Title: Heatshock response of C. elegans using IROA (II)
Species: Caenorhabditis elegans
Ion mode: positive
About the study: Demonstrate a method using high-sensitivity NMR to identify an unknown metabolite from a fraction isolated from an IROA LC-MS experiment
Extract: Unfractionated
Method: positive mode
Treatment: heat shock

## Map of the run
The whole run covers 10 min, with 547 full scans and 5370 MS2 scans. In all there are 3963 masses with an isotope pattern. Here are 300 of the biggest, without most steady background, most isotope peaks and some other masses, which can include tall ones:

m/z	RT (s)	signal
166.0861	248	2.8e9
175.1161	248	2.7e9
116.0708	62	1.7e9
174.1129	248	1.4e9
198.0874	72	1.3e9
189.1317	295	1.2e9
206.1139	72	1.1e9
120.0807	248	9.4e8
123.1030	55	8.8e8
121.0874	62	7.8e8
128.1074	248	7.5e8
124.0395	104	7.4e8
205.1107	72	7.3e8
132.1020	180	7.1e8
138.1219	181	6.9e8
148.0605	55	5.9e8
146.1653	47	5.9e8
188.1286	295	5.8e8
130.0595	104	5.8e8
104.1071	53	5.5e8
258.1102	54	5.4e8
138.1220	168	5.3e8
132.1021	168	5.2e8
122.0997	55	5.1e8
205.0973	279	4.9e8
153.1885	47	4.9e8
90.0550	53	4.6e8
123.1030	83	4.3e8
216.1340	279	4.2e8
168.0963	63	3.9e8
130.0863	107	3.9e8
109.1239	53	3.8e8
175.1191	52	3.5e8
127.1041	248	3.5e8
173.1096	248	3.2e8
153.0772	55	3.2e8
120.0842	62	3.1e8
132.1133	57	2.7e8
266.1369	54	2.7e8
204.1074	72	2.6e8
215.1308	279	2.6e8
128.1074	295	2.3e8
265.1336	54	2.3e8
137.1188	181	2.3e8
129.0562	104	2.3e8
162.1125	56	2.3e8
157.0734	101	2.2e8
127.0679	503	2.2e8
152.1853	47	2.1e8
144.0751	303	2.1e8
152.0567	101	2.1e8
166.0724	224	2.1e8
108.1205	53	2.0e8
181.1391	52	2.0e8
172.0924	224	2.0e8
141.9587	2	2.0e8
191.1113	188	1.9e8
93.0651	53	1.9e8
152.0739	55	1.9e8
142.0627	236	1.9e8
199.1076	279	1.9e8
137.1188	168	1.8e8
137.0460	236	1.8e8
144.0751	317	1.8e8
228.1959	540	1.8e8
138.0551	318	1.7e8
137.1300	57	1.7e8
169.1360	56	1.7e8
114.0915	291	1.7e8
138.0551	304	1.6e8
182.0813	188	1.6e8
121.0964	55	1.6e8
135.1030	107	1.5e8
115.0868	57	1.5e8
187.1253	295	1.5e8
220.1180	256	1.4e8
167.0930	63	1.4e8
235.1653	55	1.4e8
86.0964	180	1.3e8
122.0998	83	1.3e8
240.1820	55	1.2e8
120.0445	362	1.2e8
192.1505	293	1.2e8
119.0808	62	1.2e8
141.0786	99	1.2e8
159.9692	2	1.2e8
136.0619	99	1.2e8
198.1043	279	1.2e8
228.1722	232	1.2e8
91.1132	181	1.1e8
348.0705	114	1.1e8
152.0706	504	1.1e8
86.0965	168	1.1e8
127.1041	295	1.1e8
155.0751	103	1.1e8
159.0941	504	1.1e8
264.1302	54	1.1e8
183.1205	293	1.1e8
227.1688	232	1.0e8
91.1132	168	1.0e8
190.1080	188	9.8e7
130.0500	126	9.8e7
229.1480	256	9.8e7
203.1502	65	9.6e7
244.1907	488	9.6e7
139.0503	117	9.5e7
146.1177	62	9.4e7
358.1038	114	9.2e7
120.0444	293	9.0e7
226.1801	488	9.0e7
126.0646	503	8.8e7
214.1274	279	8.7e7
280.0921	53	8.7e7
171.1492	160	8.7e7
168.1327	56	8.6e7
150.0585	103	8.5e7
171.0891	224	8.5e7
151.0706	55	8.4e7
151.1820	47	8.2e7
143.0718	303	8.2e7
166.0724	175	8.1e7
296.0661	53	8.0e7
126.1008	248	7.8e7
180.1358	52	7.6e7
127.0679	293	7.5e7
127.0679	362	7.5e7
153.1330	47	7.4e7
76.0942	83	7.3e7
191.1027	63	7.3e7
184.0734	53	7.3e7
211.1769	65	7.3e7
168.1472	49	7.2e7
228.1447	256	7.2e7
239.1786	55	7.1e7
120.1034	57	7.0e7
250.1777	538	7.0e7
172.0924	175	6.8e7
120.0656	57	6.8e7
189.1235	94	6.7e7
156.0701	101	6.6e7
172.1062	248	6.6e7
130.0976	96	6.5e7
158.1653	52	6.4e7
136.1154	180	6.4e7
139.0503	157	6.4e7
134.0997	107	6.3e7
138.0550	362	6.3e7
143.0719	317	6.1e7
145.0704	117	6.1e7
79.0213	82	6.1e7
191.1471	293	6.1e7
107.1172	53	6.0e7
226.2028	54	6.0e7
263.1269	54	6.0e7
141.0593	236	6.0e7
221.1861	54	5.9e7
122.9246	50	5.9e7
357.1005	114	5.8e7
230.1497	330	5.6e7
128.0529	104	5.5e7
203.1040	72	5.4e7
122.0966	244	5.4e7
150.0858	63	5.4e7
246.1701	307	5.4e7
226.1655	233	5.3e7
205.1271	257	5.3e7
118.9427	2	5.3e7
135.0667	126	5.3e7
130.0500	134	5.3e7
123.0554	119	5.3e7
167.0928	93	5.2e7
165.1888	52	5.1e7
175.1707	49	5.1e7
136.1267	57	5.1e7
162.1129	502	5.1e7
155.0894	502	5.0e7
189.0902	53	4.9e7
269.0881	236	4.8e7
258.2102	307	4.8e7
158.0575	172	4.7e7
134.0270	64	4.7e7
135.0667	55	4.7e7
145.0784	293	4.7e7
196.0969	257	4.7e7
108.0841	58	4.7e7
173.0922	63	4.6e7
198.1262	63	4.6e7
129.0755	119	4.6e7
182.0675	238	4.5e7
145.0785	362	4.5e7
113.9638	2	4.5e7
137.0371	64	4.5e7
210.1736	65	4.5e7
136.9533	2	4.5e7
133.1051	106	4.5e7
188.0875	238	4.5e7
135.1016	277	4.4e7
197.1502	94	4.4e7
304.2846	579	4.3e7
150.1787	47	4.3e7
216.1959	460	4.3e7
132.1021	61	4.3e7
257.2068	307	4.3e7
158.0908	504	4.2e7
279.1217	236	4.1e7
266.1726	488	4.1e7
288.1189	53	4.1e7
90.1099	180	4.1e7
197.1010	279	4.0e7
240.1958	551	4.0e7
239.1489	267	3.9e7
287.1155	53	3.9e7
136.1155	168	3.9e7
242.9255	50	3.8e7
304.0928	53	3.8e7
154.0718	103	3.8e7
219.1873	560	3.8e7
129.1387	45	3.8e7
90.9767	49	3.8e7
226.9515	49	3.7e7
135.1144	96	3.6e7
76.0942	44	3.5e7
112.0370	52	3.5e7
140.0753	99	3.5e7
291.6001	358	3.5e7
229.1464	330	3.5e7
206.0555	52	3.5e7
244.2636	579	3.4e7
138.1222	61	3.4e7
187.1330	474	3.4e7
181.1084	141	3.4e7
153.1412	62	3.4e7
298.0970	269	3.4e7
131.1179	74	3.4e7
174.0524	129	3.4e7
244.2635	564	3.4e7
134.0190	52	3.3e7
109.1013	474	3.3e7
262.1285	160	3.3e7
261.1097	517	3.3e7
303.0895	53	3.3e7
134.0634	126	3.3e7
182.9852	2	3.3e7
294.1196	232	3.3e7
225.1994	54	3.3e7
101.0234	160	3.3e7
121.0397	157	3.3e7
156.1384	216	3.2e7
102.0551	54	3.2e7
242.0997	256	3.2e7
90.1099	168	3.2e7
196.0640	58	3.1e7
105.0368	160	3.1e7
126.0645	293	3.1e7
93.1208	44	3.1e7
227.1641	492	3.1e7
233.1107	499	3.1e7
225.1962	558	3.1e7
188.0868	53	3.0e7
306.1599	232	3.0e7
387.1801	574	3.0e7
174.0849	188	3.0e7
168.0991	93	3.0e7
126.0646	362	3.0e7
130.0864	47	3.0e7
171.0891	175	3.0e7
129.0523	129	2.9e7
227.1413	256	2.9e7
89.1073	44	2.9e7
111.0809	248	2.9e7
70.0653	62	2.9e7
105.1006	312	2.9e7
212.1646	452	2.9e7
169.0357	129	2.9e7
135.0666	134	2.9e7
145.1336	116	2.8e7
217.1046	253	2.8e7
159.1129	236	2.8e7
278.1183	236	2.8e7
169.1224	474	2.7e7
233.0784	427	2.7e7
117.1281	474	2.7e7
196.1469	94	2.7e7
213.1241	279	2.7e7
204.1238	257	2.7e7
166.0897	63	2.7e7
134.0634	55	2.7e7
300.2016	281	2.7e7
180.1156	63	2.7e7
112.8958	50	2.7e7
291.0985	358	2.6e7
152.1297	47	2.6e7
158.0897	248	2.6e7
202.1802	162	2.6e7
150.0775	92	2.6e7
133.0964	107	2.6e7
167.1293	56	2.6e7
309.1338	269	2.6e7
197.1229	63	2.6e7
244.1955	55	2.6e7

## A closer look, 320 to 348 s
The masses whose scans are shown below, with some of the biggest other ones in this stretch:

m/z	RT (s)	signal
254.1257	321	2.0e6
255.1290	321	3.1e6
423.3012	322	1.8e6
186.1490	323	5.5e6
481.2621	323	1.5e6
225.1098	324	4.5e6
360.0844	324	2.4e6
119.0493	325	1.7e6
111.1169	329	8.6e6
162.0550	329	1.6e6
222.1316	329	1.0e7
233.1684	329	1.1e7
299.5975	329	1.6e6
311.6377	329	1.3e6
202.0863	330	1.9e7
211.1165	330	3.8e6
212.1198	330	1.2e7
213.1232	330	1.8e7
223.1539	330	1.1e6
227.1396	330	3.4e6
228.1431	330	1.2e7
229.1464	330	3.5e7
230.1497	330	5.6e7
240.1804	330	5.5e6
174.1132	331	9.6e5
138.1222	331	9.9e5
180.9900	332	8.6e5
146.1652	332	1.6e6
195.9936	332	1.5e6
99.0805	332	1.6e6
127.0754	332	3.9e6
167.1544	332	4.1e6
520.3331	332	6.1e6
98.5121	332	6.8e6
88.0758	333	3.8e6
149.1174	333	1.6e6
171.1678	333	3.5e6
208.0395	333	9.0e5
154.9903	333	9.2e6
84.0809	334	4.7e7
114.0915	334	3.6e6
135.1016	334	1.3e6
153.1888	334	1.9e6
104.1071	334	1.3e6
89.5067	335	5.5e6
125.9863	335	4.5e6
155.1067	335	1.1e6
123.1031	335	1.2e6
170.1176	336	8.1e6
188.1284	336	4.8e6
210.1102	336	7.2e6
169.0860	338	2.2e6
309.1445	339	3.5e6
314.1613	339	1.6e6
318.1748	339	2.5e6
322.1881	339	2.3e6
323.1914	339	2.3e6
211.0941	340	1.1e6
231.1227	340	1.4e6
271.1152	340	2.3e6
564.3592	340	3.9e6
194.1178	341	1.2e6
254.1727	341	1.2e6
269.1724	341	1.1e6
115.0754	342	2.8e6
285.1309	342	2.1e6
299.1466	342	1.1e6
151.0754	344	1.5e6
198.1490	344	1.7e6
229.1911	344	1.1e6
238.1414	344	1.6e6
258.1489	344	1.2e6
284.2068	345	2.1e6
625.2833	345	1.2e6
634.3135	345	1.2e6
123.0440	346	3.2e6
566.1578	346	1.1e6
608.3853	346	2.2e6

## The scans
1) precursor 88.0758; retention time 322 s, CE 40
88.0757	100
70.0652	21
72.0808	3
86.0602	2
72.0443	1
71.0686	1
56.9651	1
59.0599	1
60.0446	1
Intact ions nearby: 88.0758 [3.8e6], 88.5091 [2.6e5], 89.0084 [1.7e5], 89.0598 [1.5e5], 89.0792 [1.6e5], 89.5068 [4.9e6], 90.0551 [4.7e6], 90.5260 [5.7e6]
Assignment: C4H10NO+; most likely C4H9NO as [M+H]+. No structure assigned.
Peaks:
- 70.0652 C4H8N+
- 72.0443 C3H6NO+
- 88.0757 C4H10NO+ (precursor)

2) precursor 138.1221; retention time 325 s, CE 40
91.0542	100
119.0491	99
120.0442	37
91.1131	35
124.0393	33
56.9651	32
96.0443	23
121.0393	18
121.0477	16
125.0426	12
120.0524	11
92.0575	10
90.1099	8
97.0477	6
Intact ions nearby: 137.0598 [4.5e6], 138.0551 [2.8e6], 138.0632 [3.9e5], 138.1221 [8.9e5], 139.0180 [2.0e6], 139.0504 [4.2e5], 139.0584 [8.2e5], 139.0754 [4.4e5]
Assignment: No formula scored well. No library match. The spectrum may be mixed.

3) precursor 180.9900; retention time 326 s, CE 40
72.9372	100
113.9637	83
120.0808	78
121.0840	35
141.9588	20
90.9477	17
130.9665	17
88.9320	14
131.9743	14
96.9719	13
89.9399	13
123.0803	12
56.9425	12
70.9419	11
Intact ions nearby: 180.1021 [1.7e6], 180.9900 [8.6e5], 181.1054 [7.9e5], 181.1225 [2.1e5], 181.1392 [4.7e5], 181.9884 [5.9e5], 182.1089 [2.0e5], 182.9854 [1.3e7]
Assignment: Reads as inorganic or metal-containing ion. The spectrum may be mixed.

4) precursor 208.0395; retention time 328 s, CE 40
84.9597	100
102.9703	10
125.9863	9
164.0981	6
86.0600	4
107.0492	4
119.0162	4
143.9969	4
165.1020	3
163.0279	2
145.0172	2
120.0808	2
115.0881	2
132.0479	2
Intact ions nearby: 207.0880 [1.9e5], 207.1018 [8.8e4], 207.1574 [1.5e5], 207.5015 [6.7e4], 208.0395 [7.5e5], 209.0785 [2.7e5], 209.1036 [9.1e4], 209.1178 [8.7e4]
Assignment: Reads as inorganic or metal-containing ion.

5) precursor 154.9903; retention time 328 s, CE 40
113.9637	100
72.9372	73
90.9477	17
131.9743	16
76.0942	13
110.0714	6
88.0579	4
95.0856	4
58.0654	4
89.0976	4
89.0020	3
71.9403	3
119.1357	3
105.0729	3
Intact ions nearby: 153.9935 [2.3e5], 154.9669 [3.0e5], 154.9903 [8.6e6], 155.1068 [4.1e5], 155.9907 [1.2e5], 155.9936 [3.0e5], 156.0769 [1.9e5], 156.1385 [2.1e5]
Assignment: Reads as inorganic or metal-containing ion.

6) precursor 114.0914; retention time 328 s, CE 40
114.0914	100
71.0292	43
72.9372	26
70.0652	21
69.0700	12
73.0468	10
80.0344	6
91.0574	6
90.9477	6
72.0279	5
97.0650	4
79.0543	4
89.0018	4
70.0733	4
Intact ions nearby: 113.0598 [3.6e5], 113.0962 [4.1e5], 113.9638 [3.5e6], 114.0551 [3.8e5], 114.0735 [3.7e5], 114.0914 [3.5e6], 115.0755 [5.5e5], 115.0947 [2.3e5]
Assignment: Ion formula C6H12NO+; adduct and structure open. The spectrum may be mixed.

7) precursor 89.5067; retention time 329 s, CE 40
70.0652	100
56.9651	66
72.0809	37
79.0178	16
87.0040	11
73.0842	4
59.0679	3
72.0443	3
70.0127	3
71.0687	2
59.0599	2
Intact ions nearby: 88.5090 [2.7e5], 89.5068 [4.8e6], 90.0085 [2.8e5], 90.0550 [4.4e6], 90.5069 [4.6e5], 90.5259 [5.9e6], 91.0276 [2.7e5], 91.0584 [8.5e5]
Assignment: No formula scored well. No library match. The spectrum may be mixed.

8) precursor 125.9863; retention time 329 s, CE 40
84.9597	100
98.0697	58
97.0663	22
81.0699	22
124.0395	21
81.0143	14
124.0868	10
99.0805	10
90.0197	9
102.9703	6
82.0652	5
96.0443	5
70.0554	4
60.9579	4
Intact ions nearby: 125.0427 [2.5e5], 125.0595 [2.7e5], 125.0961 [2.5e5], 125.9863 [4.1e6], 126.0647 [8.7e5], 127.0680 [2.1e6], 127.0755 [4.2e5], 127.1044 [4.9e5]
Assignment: Probably not a sample metabolite as such: calcium adduct ion, CaC3H4NO2+. A better scan would help confirm this.

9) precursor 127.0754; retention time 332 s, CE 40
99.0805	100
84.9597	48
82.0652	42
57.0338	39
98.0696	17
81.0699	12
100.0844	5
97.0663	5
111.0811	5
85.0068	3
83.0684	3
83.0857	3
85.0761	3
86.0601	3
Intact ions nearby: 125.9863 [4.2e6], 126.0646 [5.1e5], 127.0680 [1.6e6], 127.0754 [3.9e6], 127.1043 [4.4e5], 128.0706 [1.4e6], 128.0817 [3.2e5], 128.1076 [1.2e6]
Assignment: C7H11O2+; most likely C7H10O2 as [M+H]+. No structure assigned.
Peaks:
- 57.0338 C3H5O+
- 81.0699 C6H9+
- 99.0805 C6H11O+

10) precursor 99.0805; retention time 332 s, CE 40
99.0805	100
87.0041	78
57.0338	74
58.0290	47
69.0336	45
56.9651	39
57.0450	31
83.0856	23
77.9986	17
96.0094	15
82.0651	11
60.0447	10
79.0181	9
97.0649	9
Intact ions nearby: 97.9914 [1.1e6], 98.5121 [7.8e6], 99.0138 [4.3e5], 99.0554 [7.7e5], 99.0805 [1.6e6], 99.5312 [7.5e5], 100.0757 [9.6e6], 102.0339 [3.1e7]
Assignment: C6H11O+; most likely C6H10O as [M+H]+. No structure assigned. The spectrum may be mixed.

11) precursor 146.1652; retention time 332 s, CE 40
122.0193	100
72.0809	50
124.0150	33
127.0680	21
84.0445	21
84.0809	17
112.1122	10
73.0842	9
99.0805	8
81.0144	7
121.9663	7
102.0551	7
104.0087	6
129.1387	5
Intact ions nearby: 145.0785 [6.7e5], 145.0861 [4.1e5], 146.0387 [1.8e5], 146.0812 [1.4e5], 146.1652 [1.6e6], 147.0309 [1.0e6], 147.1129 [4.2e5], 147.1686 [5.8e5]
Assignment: Low-mass fragments fit 129.1387 C7H17N2+, 72.0809 C4H10N+. No formula scored well. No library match.

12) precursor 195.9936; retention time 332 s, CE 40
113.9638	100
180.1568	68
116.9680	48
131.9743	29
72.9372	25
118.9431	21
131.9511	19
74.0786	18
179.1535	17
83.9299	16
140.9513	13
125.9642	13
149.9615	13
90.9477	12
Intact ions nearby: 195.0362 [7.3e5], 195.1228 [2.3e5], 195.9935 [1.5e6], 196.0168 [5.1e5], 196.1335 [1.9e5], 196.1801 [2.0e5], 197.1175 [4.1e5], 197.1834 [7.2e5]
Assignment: Reads as inorganic or metal-containing ion.

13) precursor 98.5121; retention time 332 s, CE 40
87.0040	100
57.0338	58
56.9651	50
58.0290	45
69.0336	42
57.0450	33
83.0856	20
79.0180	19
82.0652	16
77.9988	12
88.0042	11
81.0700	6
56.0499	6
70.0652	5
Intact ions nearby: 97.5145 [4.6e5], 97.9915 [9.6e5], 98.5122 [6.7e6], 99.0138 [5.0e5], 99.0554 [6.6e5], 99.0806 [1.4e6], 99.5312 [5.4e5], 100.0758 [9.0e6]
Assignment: No formula scored well. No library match.

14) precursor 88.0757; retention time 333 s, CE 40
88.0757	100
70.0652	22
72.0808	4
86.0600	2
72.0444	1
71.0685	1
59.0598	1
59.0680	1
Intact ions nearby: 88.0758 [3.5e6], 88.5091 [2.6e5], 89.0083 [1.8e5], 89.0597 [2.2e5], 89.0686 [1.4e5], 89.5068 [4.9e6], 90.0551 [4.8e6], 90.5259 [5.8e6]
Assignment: C4H10NO+; most likely C4H9NO as [M+H]+. No structure assigned.
Peaks:
- 70.0652 C4H8N+
- 72.0444 C3H6NO+
- 88.0757 C4H10NO+ (precursor)

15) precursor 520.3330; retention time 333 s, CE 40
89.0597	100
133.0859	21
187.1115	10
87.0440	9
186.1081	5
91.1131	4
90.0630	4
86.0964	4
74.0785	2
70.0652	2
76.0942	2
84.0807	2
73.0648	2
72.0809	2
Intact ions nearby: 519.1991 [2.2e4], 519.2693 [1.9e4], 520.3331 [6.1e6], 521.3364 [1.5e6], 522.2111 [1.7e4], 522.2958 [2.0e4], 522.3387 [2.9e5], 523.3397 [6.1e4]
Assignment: Tentative: undecaethylene glycol (C22H46O12, [M+NH4]+), OCCOCCOCCOCCOCCOCCOCCOCCOCCOCCOCCO, or a close isomer.
Peaks:
- 73.0648 C4H9O+
- 87.0440 C4H7O2+
- 89.0597 C4H9O2+
- 133.0859 C6H13O3+

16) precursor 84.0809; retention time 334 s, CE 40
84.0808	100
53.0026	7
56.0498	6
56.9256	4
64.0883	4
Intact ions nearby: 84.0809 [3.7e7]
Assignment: Best ion formula, uncertain: C5H10N+. Possibly formed in the source.

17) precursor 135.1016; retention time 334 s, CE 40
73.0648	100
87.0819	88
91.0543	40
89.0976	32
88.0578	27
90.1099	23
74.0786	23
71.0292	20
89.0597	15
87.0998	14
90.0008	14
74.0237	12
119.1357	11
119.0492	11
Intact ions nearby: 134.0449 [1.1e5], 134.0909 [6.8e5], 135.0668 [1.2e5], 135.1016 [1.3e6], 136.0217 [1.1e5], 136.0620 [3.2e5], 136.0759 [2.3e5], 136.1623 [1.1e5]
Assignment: C6H15O3+; most likely C6H14O3 as [M+H]+. No structure assigned. Some main peaks are unassigned, so the spectrum may be mixed.

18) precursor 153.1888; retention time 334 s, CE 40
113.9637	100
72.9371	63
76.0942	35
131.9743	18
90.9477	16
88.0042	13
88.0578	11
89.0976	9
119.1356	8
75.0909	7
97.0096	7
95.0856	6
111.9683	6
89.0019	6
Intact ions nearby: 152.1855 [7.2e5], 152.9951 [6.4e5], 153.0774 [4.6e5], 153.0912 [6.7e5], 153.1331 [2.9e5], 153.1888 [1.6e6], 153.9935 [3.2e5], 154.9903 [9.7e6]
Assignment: No formula scored well. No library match. The spectrum may be mixed.

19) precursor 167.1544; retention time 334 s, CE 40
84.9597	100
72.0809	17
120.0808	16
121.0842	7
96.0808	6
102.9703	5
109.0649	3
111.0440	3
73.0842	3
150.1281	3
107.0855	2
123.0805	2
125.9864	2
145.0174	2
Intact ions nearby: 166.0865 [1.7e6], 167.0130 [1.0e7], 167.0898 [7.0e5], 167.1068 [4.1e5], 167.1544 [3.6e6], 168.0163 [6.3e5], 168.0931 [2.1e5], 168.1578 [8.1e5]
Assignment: Best ion formula, uncertain: C10H19N2+. Some main peaks are unassigned, so the spectrum may be mixed. The spectrum may be mixed.

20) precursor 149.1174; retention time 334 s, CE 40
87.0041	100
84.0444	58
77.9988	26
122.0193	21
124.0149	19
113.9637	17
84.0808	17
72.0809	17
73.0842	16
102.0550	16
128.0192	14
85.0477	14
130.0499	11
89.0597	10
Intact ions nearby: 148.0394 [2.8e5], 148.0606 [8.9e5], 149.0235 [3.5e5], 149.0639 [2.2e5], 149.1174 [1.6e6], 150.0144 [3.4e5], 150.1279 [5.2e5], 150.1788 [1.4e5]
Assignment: Low-mass fragments fit 89.0597 C4H9O2+, 84.0808 C5H10N+, 72.0809 C4H10N+. Commonly read as 84.0808 (lysine or pipecolate immonium), though other structures fit. No formula scored well. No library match.

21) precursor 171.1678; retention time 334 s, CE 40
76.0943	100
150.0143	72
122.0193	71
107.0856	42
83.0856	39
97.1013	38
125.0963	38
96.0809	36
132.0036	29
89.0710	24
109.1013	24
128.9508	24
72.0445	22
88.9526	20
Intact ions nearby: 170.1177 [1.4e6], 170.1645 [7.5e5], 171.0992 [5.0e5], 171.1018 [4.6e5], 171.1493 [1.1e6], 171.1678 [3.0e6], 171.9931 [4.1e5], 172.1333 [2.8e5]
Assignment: No formula scored well. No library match.

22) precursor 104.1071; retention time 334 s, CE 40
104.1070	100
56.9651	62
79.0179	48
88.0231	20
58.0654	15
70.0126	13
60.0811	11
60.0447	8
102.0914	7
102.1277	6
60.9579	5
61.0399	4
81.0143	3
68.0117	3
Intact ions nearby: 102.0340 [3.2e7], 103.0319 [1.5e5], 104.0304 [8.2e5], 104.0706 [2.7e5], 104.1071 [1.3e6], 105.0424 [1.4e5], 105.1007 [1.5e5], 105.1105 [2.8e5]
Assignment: Low-mass fragments fit 102.0914 C5H12NO+, 60.0811 C3H10N+, 60.0447 C2H6NO+, 58.0654 C3H8N+. No formula scored well. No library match. The spectrum may be mixed.

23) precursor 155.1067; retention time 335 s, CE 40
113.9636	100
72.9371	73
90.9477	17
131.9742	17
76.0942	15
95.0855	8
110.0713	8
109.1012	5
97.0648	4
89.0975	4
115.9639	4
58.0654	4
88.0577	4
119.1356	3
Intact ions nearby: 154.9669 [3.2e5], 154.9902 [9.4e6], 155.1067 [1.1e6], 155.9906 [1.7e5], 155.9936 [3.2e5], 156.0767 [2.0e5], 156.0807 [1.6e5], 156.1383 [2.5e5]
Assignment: Best ion formula, uncertain: C9H15O2+. This spectrum alone may not be enough to confirm it. Some main peaks are unassigned, so the spectrum may be mixed. The spectrum may be mixed.

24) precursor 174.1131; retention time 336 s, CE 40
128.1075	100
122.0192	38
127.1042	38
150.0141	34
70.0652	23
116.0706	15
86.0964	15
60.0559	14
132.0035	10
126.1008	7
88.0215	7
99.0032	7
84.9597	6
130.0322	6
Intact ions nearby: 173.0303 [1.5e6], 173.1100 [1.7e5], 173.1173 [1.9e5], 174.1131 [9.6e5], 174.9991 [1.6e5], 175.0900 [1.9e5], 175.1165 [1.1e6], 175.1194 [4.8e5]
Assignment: Precursor loses CH2O2 to 128.1075. Low-mass fragments fit 128.1075 C7H14NO+, 116.0706 C5H10NO2+, 86.0964 C5H12N+, 70.0652 C4H8N+. Commonly read as 70.0652 (proline immonium), though other structures fit. No formula scored well. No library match.

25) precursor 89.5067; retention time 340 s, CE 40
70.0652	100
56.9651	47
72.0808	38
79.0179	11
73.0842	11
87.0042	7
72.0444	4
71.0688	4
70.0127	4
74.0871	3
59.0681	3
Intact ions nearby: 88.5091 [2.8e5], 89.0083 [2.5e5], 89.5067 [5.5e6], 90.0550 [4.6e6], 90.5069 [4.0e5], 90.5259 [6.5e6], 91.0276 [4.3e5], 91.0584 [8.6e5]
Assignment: No formula scored well. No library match. The spectrum may be mixed.

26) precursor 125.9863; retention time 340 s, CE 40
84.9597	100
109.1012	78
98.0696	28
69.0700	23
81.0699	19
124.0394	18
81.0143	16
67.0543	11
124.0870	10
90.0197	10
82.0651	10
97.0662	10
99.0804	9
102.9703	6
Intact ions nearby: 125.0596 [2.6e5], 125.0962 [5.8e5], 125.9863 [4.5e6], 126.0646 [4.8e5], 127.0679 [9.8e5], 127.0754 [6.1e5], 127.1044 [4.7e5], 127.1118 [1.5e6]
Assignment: Probably not a sample metabolite as such: calcium adduct ion, CaC3H4NO2+.

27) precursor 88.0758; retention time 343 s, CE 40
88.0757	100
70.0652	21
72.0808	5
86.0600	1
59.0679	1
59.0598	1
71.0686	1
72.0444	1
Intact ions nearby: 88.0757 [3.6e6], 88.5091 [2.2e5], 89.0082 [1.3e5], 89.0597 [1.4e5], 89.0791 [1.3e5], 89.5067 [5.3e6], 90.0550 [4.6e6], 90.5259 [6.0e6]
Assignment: C4H10NO+; most likely C4H9NO as [M+H]+. No structure assigned.
Peaks:
- 70.0652 C4H8N+
- 72.0444 C3H6NO+
- 88.0757 C4H10NO+ (precursor)

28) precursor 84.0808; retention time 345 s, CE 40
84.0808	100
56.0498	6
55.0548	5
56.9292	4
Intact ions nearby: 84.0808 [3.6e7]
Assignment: Ion formula C5H10N+; adduct and structure open. Possibly formed in the source.
Peaks:
- 55.0548 C4H7+
- 56.0498 C3H6N+
- 84.0808 C5H10N+ (precursor)

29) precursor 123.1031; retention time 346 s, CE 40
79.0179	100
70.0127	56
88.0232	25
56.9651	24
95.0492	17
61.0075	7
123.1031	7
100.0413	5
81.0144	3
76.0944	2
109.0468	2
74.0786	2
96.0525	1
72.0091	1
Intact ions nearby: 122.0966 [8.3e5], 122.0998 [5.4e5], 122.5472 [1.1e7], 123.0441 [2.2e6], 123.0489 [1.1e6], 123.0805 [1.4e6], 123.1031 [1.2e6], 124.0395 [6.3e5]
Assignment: No formula scored well. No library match. The spectrum may be mixed.

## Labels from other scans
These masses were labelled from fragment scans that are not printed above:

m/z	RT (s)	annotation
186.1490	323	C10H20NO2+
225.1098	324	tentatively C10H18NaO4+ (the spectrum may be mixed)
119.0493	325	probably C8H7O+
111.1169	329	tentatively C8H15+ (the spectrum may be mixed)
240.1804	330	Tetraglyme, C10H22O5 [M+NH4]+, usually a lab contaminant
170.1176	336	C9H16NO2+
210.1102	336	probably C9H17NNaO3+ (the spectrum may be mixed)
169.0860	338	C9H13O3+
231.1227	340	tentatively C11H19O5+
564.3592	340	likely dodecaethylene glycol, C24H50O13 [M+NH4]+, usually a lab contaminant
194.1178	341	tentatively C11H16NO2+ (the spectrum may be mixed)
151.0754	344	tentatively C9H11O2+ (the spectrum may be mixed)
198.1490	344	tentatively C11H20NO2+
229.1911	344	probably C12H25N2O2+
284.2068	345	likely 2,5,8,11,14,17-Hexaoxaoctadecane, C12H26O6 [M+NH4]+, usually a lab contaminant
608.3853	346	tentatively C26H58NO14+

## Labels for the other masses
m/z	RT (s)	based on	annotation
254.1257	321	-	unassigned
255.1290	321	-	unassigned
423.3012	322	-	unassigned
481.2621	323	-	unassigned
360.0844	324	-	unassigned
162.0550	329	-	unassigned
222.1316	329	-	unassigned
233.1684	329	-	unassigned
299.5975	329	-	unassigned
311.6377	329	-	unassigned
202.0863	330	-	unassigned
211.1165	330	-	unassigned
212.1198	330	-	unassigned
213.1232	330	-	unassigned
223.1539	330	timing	probably [M+H]+ of the molecule that gives 240.1804 (Tetraglyme), usually a lab contaminant
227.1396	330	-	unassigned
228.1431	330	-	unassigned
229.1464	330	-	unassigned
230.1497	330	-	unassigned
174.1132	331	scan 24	unassigned
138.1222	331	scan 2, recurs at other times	unassigned (perhaps background, or a peak's tail)
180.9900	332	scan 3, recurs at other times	probably an inorganic or metal-containing ion (perhaps background, or a peak's tail)
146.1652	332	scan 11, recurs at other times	unassigned (perhaps background, or a peak's tail)
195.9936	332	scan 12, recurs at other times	probably an inorganic or metal-containing ion (perhaps background, or a peak's tail)
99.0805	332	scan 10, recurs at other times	probably C6H10O [M+H]+ (the spectrum may be mixed) (perhaps background, or a peak's tail)
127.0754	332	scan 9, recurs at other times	probably C7H10O2 [M+H]+ (perhaps background, or a peak's tail)
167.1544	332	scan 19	tentatively C10H19N2+ (the spectrum may be mixed)
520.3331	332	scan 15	tentatively undecaethylene glycol or an isomer, C22H46O12 [M+NH4]+, usually a lab contaminant
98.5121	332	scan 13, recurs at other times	unassigned (perhaps background, or a peak's tail)
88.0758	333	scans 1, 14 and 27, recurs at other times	probably C4H9NO [M+H]+ (perhaps background, or a peak's tail)
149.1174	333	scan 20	unassigned
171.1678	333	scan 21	unassigned
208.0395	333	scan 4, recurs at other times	probably an inorganic or metal-containing ion (perhaps background, or a peak's tail)
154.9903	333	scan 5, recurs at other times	probably an inorganic or metal-containing ion (perhaps background, or a peak's tail)
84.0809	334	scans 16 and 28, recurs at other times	tentatively C5H10N+ (perhaps background, or a peak's tail)
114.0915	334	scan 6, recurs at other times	probably C6H12NO+ (the spectrum may be mixed) (perhaps background, or a peak's tail)
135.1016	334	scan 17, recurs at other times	probably C6H14O3 [M+H]+ (the spectrum may be mixed) (perhaps background, or a peak's tail)
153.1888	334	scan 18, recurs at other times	unassigned (perhaps background, or a peak's tail)
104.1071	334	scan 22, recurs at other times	unassigned (perhaps background, or a peak's tail)
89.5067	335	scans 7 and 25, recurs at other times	unassigned (perhaps background, or a peak's tail)
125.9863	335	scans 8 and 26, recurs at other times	probably a calcium adduct ion (perhaps background, or a peak's tail)
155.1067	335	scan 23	tentatively C9H15O2+ (the spectrum may be mixed)
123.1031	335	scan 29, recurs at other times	unassigned (perhaps background, or a peak's tail)
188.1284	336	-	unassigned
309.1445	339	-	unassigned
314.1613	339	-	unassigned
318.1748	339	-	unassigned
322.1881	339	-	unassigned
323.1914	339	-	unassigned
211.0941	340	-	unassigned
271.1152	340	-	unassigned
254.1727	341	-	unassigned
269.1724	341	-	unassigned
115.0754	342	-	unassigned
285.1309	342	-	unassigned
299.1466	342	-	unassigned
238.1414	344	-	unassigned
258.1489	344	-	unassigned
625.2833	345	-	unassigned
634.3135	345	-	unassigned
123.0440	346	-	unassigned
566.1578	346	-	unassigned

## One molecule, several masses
- At 330 s, 2 masses probably come from one molecule, Tetraglyme (C10H22O5), usually a lab contaminant: 240.1804 [M+NH4]+ and 223.1539 [M+H]+.